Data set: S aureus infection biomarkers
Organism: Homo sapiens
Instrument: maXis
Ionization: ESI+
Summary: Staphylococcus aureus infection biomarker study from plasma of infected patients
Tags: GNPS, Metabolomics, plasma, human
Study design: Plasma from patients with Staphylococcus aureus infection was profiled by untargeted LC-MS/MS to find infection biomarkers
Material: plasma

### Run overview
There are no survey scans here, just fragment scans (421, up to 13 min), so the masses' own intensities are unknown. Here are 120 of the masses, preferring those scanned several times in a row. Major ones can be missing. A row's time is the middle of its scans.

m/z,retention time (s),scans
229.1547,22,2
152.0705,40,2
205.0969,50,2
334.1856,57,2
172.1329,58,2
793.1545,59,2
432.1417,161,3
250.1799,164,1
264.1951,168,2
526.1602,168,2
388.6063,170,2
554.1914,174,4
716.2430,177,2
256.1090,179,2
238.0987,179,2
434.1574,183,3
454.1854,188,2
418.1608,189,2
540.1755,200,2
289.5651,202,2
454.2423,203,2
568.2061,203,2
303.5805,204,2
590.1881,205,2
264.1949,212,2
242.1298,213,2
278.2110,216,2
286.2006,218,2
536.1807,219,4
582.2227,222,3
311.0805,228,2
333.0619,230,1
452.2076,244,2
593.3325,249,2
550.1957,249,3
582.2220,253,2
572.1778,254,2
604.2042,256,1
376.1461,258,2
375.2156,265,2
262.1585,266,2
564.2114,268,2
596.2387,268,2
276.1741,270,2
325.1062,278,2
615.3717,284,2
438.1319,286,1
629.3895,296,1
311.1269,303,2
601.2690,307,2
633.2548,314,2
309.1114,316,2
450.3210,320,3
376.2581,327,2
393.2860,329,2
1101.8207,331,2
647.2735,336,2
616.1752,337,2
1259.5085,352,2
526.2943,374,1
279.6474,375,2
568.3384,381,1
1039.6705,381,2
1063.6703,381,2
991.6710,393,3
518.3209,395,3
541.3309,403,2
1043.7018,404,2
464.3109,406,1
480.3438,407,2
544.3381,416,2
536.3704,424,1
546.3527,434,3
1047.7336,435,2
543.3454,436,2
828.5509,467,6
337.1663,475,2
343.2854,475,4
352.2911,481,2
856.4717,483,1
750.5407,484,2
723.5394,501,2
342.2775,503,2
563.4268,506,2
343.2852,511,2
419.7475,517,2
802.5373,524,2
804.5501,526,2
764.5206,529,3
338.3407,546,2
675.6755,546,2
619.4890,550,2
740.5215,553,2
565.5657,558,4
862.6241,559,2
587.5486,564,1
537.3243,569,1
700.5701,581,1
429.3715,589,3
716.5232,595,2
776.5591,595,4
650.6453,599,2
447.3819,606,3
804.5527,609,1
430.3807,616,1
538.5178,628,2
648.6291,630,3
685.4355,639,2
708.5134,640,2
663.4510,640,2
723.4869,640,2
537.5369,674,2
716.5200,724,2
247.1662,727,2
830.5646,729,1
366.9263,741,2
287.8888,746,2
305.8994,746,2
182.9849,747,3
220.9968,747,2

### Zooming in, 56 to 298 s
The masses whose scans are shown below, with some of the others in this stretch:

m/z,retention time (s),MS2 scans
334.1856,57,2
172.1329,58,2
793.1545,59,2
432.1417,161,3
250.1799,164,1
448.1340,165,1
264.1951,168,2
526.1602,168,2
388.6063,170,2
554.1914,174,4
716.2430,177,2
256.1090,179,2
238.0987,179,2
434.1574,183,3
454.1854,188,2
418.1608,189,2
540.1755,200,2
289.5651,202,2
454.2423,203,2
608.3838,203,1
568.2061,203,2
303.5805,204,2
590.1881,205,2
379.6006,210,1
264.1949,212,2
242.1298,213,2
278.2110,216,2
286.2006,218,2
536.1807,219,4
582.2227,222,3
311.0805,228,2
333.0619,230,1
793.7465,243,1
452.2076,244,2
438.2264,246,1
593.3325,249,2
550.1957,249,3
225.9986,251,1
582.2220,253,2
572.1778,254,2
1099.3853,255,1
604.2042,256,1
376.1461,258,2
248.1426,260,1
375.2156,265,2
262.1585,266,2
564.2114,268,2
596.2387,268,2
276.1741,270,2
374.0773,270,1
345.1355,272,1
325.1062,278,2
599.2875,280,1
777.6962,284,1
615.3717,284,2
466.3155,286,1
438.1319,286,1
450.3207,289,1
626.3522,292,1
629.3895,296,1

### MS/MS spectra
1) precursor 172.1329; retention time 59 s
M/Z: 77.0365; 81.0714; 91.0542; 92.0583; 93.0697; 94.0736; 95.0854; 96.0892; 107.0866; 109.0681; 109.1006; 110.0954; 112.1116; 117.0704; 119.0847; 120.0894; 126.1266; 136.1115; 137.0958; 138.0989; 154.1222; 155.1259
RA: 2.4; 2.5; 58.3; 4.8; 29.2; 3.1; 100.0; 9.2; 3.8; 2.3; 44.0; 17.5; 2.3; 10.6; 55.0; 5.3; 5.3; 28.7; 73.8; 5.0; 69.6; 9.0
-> Putatively gabapentin (C9H17NO2, [M+H]+): NCC1(CC(=O)O)CCCCC1 Stereochemistry is not determined.
Peak assignments: 154.1222: C9H16NO+ | 137.0958: C9H13O+ | 136.1115: C9H14N+ | 126.1266: C8H16N+ | 119.0847: C9H11+ | 112.1116: C7H14N+ (*C1(CN)CCCCC1) | 110.0954: C7H12N+ | 109.1006: C8H13+ | 95.0854: C7H11+ | 93.0697: C7H9+ | 91.0542: C7H7+

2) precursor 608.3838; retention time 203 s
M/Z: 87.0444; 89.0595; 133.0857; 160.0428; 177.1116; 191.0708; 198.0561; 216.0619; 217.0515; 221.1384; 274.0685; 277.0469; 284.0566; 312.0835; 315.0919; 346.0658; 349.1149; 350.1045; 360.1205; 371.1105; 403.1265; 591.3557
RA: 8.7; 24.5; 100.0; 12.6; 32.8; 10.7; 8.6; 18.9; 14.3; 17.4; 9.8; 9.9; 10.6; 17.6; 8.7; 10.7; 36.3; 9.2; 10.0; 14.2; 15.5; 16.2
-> C26H54O14, seen as [M+NH4]+; assigned to HO-PEG13-OH, OCCOCCOCCOCCOCCOCCOCCOCCOCCOCCOCCOCCOCCO.
Candidates for C26H54O14 [M+NH4]+, with the chance of each: HO-PEG13-OH, OCCOCCOCCOCCOCCOCCOCCOCCOCCOCCOCCOCCOCCO 100% | none of these 0%
Peak assignments: 591.3557: C26H55O14+ | 315.0919: C10H19O11+ | 221.1384: C10H21O5+ (*CCOCCOCCOCCOCCO) | 216.0619: C9H12O6+• | 177.1116: C8H17O4+ (*CCOCCOCCOCCO) | 133.0857: C6H13O3+ (*CCOCCOCCO) | 89.0595: C4H9O2+ (*CCOCCO) | 87.0444: C4H7O2+

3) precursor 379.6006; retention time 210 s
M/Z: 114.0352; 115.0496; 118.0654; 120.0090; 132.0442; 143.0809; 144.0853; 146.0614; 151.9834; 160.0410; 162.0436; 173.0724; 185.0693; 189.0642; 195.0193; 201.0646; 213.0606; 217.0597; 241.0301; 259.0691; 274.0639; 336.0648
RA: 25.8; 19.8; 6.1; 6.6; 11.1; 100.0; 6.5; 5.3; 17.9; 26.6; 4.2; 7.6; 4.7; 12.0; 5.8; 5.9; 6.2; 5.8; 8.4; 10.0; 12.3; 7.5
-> By mass alone: 143.0809 C6H11N2O2+, 115.0496 C4H7N2O2+. No formula scored well. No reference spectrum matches.

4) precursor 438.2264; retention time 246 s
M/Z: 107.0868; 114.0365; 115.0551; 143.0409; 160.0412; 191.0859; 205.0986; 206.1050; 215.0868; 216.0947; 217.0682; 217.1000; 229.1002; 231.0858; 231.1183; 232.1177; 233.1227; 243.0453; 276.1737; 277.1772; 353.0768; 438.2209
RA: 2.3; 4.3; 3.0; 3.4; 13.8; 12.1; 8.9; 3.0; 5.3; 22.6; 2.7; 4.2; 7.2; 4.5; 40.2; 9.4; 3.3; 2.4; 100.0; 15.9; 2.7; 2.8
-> Ion formula C26H32NO5+; adduct and structure open.

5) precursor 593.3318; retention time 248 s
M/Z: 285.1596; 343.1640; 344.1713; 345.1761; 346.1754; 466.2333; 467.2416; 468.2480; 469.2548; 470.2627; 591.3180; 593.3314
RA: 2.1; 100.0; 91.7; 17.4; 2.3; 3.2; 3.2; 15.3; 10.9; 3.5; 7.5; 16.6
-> C33H45N4O6+; most likely C33H44N4O6 as [M+H]+. No structure assigned. Likely class: Tetrapyrroles and derivatives.
Candidates for C33H44N4O6 [M+H]+, with the chance of each: CCC1=C(C)C(=O)NC1CC1=NC(=Cc2[nH]c(CC3NC(=O)C(CC)C3C)c(C)c2CCC(=O)O)C(CCC(=O)O)=C1C (in silico) 12% | CCC=C(C)C(Cc1[nH]c(C=C2N=C(CC3NC(=O)C(C)=C3CC)C(C)=C2CCC(=O)O)c(CCC(=O)O)c1C)NC=O 4% | none of these 84%
Peak assignments: 593.3314: precursor | 469.2548: C26H35N3O5+• | 468.2480: C26H34N3O5+ | 344.1713: C19H24N2O4+• | 343.1640: C19H23N2O4+

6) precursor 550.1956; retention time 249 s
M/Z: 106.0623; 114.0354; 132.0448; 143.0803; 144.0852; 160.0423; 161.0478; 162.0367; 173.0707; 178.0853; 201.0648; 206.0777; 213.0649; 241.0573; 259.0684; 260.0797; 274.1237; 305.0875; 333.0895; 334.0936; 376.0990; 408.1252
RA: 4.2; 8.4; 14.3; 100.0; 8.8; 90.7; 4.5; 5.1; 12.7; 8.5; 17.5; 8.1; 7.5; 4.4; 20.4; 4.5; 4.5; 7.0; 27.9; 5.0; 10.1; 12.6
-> [M+H]+ of C24H31N5O8S; a weak lead is CCN1CCN(C(=O)NC(C(=O)NC(C(=O)OC)C2NC(C(=O)O)C(C)(C)S2)c2ccccc2)C(=O)C1=O or something close to it. Likely class: Carboxylic acids and derivatives.
Peak assignments: 376.0990: C22H18NO3S+ | 333.0895: C16H17N2O4S+ | 305.0875: C13H13N4O5+ | 274.1237: C7H20N3O8+ | 178.0853: C10H12NO2+ | 173.0707: C10H9N2O+ | 162.0367: C9H8NS+ | 160.0423: C6H10NO2S+ | 143.0803: C6H11N2O2+ | 132.0448: C8H6NO+

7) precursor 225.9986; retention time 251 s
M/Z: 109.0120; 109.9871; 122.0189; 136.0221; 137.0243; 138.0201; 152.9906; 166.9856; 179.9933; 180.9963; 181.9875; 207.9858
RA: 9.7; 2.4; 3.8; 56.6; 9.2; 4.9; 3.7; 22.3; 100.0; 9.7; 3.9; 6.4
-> Best ion formula, uncertain: C9H8NO2S2+. This spectrum alone may not be enough to confirm it.
Candidates for C9H7NO2S2 [M+H]+, with the chance of each: 2-(1,3-benzothiazol-2-ylsulfanyl)acetic acid, O=C(O)CSc1nc2ccccc2s1 52% | none of these 48%
Peak assignments: 179.9933: C8H6NS2+ | 166.9856: C7H5NS2+• | 136.0221: C7H6NS+

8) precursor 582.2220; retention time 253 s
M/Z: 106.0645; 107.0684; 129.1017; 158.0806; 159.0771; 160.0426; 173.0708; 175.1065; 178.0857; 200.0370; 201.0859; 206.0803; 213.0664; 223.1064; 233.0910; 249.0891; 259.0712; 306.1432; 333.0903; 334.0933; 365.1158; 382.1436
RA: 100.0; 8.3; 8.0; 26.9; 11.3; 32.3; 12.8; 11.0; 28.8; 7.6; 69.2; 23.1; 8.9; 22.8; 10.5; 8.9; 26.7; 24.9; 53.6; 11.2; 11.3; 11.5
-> Best ion formula, uncertain: C25H36N5O9S+.
Peak assignments: 365.1158: C17H21N2O5S+ | 306.1432: C15H20N3O4+ | 249.0891: C9H17N2O4S+ | 233.0910: C12H13N2O3+ | 223.1064: C11H15N2O3+ | 206.0803: C11H12NO3+ | 201.0859: C8H13N2O4+ | 200.0370: C8H10NO3S+ | 178.0857: C10H12NO2+ | 175.1065: C7H15N2O3+ | 173.0708: C10H9N2O+ | 160.0426: C6H10NO2S+ | 158.0806: C7H12NO3+ | 129.1017: C6H13N2O+ | 106.0645: C7H8N+

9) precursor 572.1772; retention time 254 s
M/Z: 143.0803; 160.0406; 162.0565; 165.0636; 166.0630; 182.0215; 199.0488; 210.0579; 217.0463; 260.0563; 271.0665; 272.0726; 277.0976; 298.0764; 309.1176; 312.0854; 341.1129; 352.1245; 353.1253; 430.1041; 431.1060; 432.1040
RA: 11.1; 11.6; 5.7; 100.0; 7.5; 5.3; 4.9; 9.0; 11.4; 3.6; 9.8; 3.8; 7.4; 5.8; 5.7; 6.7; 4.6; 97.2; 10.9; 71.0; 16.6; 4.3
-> Comes out with scan 6, and together they fit one molecule, C24H31N5O8S, as [M+H]+ there and [M+Na]+ here. [M+Na]+ of C24H31N5O8S; a weak lead is CCN1CCN(C(=O)NC(C(=O)NC(C(=O)OC)C2NC(C(=O)O)C(C)(C)S2)c2ccccc2)C(=O)C1=O or something close to it.
Peak assignments: 309.1176: C13H17N4O5+ | 271.0665: C9H11N4O6+ | 217.0463: C10H10NaO4+ | 210.0579: C10H12NO2S+ | 165.0636: C6H10N2NaO2+ | 143.0803: C6H11N2O2+

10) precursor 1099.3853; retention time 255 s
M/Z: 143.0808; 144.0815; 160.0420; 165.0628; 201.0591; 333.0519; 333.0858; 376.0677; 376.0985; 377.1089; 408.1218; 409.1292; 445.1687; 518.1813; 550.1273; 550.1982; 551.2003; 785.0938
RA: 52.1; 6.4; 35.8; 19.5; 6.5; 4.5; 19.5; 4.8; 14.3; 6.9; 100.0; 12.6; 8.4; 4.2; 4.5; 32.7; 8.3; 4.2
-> Best ion formula, uncertain: C48H63N10O16S2+.
Peak assignments: 785.0938: C34H29N2O16S2+ | 160.0420: C6H10NO2S+ | 143.0808: C6H11N2O2+

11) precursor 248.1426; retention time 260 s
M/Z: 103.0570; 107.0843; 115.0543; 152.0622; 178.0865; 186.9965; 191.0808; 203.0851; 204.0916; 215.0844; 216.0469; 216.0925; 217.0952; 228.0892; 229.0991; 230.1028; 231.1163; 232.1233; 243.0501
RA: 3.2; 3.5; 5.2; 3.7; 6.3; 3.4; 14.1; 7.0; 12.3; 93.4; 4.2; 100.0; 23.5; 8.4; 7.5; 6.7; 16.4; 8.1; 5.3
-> Ion formula C18H18N+; adduct and structure open. Much of the strong signal is not assigned to this ion.

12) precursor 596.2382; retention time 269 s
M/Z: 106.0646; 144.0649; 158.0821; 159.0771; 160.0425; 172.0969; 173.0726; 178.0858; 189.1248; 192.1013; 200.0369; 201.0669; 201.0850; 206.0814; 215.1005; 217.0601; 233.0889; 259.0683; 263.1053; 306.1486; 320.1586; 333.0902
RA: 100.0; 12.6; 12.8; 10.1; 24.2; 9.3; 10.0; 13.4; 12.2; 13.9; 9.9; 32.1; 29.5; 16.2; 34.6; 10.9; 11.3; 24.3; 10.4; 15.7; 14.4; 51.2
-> By mass alone: 172.0969 C8H14NO3+, 144.0649 C6H10NO3+, 106.0646 C7H8N+. No formula scored well. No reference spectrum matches.

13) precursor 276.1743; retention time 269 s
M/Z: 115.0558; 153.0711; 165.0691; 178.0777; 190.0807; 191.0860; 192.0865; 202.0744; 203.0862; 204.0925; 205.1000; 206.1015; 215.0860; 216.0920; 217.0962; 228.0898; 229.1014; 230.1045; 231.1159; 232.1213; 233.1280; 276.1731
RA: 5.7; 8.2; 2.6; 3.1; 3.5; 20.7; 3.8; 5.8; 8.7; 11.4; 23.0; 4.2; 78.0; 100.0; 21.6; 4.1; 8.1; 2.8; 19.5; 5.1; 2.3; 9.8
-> Best ion formula, uncertain: C20H22N+. This spectrum alone may not be enough to confirm it.
Peak assignments: 276.1731: precursor | 231.1159: C18H15+ | 216.0920: C17H12+• | 205.1000: C16H13+ | 204.0925: C16H12+•

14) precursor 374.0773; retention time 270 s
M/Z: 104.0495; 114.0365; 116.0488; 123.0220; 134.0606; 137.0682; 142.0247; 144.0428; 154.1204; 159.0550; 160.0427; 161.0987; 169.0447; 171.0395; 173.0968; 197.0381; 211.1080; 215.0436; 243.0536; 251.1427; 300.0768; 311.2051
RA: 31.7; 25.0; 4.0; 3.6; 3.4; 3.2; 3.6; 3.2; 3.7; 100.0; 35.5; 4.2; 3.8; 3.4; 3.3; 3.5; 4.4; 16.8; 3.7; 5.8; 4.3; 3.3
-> Candidate ion formulas, none certain: C15H15F3N3O3S+ 0.90. Top candidate: [M+H]+ of C15H14F3N3O3S. Assuming C15H15F3N3O3S+: assigned product ions: 300.0768 C13H13F3N3S+, 211.1080 C10H15N2O3+, 160.0427 C6H10NO2S+. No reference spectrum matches.

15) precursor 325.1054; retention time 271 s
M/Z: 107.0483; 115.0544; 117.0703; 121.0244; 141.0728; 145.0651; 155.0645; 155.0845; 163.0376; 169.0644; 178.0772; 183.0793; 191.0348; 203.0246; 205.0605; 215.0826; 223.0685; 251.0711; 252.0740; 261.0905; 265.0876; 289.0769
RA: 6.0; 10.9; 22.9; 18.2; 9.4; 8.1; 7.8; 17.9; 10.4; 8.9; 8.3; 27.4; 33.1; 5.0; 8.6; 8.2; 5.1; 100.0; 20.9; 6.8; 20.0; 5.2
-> By mass alone: 155.0845 C12H11+, 115.0544 C9H7+. No formula scored well. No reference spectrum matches.

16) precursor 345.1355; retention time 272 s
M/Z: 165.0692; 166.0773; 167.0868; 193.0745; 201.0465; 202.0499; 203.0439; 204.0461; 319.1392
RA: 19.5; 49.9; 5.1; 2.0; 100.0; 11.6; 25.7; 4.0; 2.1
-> Likely De(carboxymethoxy) cetirizine acetic acid, O=C(O)CN1CCN(C(c2ccccc2)c2ccc(Cl)cc2)CC1 (C19H21ClN2O2, [M+H]+). Likely class: Benzene and substituted derivatives.
Candidates for C19H21ClN2O2 [M+H]+, with the chance of each: De(carboxymethoxy) cetirizine acetic acid, O=C(O)CN1CCN(C(c2ccccc2)c2ccc(Cl)cc2)CC1 78% | none of these 22%
Peak assignments: 201.0465: C13H10Cl+ (*C(c1ccccc1)c1ccc(Cl)cc1) | 166.0773: C13H10+• | 165.0692: C13H9+

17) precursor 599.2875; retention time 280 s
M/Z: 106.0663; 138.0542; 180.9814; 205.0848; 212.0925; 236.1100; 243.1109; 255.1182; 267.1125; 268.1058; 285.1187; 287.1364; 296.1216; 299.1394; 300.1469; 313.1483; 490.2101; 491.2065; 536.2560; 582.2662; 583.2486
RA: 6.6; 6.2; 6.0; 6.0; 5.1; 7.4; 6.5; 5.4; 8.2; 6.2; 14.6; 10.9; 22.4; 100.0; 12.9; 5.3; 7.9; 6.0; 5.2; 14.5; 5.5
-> C34H39N4O6+; most likely C34H38N4O6 as [M+H]+. No structure assigned.

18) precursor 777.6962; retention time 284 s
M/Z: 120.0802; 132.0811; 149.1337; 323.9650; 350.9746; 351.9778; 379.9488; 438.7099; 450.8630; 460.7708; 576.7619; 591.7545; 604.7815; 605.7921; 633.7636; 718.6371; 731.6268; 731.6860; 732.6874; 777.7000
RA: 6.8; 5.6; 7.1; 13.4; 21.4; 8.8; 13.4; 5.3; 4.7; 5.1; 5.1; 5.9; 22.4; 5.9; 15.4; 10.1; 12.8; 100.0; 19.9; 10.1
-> Ion formula C47H94NaO6+; adduct and structure open. Much of the strong signal is not assigned to this ion.

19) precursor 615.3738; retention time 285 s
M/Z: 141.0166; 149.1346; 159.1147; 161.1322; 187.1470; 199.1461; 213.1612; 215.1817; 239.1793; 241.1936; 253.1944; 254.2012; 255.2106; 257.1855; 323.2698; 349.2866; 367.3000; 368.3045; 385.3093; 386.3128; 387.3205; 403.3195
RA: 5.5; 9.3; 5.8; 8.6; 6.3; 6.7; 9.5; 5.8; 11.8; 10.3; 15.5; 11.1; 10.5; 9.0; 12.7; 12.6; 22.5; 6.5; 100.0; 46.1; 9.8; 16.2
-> C32H55O11+; most likely C32H54O11 as [M+H]+. No structure assigned. Likely class: Steroids and steroid derivatives.
Peak assignments: 403.3195: C26H43O3+ | 385.3093: C26H41O2+ | 255.2106: C19H27+ | 254.2012: C19H26+• | 253.1944: C19H25+ | 241.1936: C18H25+ | 239.1793: C18H23+ | 187.1470: C14H19+ | 161.1322: C12H17+

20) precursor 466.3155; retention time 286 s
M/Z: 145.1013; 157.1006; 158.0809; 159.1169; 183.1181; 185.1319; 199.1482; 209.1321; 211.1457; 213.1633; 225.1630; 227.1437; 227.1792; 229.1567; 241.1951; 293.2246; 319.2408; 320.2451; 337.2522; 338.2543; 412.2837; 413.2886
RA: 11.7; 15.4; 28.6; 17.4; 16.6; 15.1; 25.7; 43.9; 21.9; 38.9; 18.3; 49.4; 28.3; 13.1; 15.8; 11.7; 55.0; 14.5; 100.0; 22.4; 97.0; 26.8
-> glycocholic acid, C26H43NO6, [M+H]+, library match (level 2). SMILES C1C(O)C2C(CC(O)C3(C)C(C(C)CCC(=O)NCC(=O)O)CCC23)C2(C)CCC(O)CC12 Stereochemistry is not determined.
Peak assignments: 412.2837: C26H38NO3+ | 337.2522: C24H33O+ | 319.2408: C24H31+ | 241.1951: C18H25+ | 227.1792: C17H23+ | 225.1630: C17H21+ | 213.1633: C16H21+ | 209.1321: C16H17+ | 199.1482: C15H19+ | 185.1319: C14H17+ | 159.1169: C12H15+ | 158.0809: C7H12NO3+ (*C(C)CCC(=O)NCC(=O)O) | 157.1006: C12H13+ | 145.1013: C11H13+

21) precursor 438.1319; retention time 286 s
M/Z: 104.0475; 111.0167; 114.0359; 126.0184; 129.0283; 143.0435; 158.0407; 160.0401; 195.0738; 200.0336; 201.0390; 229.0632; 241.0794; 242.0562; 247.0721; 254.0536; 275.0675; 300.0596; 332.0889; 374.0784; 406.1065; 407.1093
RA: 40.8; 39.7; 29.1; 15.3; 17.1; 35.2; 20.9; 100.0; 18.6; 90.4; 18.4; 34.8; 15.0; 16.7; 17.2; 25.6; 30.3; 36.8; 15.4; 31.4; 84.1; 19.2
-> C19H24N3O7S+; most likely C19H23N3O7S as [M+H]+. No structure assigned.
Peak assignments: 406.1065: C18H20N3O6S+ | 374.0784: C17H16N3O5S+ | 332.0889: C12H18N3O6S+ | 300.0596: C14H10N3O5+ | 275.0675: C16H9N3O2+• | 241.0794: C14H13N2S+ | 129.0283: C4H5N2O3+ | 126.0184: C5H4NO3+ | 114.0359: C5H8NS+

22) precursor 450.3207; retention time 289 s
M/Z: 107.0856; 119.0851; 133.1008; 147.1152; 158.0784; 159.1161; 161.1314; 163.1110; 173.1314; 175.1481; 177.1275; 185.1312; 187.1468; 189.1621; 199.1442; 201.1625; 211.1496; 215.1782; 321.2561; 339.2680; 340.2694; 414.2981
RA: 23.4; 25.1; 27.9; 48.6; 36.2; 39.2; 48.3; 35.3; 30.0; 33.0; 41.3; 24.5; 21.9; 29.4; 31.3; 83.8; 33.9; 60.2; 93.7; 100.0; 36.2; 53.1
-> Likely Glycoursodeoxycholic acid, CC(CCC(=O)NCC(=O)O)C1CCC2C3C(O)CC4CC(O)CCC4(C)C3CCC12C (C26H43NO5, [M+H]+).
Candidates for C26H43NO5 [M+H]+, with the chance of each: Glycoursodeoxycholic acid, CC(CCC(=O)NCC(=O)O)C1CCC2C3C(O)CC4CC(O)CCC4(C)C3CCC12C 82% | glycodeoxycholic acid, CC(CCC(=O)NCC(=O)O)C1CCC2C3CCC4CC(O)CCC4(C)C3CC(O)C12C 3% | none of these 15%
Peak assignments: 414.2981: C26H40NO3+ | 339.2680: C24H35O+ | 321.2561: C24H33+ | 215.1782: C16H23+ | 201.1625: C15H21+ | 187.1468: C14H19+ | 185.1312: C14H17+ | 177.1275: C12H17O+ | 175.1481: C13H19+ | 173.1314: C13H17+ | 163.1110: C11H15O+ | 161.1314: C12H17+ | 159.1161: C12H15+ | 133.1008: C10H13+ | 119.0851: C9H11+ | 107.0856: C8H11+

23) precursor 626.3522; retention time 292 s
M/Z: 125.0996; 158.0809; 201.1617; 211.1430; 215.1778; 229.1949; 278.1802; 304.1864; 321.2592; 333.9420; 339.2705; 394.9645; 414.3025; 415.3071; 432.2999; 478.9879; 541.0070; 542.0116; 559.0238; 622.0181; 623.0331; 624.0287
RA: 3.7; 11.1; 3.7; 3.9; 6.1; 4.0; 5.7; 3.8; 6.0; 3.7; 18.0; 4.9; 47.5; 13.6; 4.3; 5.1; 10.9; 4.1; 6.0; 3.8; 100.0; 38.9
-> C32H52NO11+; most likely C32H51NO11 as [M+H]+. No structure assigned. Much of the strong signal is not assigned to this ion.

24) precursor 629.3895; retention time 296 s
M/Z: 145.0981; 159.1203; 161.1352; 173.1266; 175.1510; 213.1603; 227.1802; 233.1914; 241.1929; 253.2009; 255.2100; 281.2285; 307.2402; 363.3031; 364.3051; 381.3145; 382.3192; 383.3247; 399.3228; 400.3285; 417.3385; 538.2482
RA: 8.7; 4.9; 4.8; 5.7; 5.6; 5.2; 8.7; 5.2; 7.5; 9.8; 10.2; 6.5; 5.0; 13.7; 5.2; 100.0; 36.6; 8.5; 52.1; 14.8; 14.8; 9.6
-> Ion formula C33H57O11+; adduct and structure open. A better scan would help confirm this. Much of the strong signal is not assigned to this ion.

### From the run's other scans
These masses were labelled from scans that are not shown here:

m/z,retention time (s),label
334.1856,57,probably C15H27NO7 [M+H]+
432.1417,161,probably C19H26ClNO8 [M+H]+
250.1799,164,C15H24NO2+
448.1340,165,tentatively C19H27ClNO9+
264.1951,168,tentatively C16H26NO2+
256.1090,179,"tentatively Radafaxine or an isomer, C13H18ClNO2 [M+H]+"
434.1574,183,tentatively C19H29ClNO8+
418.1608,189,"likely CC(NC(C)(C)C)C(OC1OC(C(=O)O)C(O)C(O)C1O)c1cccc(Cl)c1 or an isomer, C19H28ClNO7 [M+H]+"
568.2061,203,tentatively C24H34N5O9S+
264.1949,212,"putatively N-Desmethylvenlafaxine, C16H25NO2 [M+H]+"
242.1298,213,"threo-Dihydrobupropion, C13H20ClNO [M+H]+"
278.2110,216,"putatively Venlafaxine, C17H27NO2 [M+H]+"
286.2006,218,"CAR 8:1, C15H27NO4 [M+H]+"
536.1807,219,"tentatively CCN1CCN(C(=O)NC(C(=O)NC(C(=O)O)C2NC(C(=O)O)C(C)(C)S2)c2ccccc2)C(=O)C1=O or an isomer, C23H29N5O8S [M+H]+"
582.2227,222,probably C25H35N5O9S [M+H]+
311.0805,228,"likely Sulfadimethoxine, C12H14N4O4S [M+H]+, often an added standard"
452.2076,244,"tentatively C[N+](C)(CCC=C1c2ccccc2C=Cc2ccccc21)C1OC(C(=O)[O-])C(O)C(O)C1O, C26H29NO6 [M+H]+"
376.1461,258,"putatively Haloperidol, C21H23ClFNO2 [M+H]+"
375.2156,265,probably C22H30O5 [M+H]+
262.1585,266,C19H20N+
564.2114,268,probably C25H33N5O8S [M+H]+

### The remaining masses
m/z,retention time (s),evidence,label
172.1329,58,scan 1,"putatively gabapentin, C9H17NO2 [M+H]+"
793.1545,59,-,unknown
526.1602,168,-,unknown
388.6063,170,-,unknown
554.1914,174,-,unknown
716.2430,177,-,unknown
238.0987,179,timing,probably [M+H-H2O]+ of the molecule that gives 256.1090 (tentatively Radafaxine or an isomer)
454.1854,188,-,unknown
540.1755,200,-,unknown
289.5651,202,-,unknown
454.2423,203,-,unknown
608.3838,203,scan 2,"HO-PEG13-OH, C26H54O14 [M+NH4]+, usually a lab contaminant"
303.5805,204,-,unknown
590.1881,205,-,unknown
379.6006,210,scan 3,unknown
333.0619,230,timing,"probably [M+Na]+ of the molecule that gives 311.0805 (likely Sulfadimethoxine), often an added standard"
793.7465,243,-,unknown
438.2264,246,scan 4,probably C26H32NO5+
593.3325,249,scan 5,probably C33H44N4O6 [M+H]+
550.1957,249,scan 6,"tentatively CCN1CCN(C(=O)NC(C(=O)NC(C(=O)OC)C2NC(C(=O)O)C(C)(C)S2)c2ccccc2)C(=O)C1=O or an isomer, C24H31N5O8S [M+H]+"
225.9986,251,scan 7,tentatively C9H8NO2S2+
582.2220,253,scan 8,tentatively C25H36N5O9S+
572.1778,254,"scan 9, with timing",probably [M+Na]+ of the molecule that gives 550.1957 (C24H31N5O8S)
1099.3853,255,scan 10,tentatively C48H63N10O16S2+
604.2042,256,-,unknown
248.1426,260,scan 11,probably C18H18N+ (the spectrum may be mixed)
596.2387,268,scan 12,unknown
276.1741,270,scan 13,tentatively C20H22N+
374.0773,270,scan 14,unknown
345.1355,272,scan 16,"likely De(carboxymethoxy) cetirizine acetic acid, C19H21ClN2O2 [M+H]+"
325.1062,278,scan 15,unknown
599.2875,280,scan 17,probably C34H38N4O6 [M+H]+
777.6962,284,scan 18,probably C47H94NaO6+ (the spectrum may be mixed)
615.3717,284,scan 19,probably C32H54O11 [M+H]+
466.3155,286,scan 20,"putatively glycocholic acid, C26H43NO6 [M+H]+"
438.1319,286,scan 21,probably C19H23N3O7S [M+H]+
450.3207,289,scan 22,"likely Glycoursodeoxycholic acid, C26H43NO5 [M+H]+"
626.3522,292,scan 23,probably C32H51NO11 [M+H]+ (the spectrum may be mixed)
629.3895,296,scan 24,probably C33H57O11+ (the spectrum may be mixed)

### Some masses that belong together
- At 179 s, 2 masses probably come from one molecule, tentatively Radafaxine or an isomer (C13H18ClNO2): 256.1090 [M+H]+ and 238.0987 [M+H-H2O]+.
- At 228 s, 2 masses probably come from one molecule, likely Sulfadimethoxine (C12H14N4O4S), often an added standard: 311.0805 [M+H]+ and 333.0619 [M+Na]+.
- At 249 s, 2 masses probably come from one molecule, tentatively CCN1CCN(C(=O)NC(C(=O)NC(C(=O)OC)C2NC(C(=O)O)C(C)(C)S2)c2ccccc2)C(=O)C1=O or an isomer (C24H31N5O8S): 550.1957 [M+H]+ and 572.1778 [M+Na]+.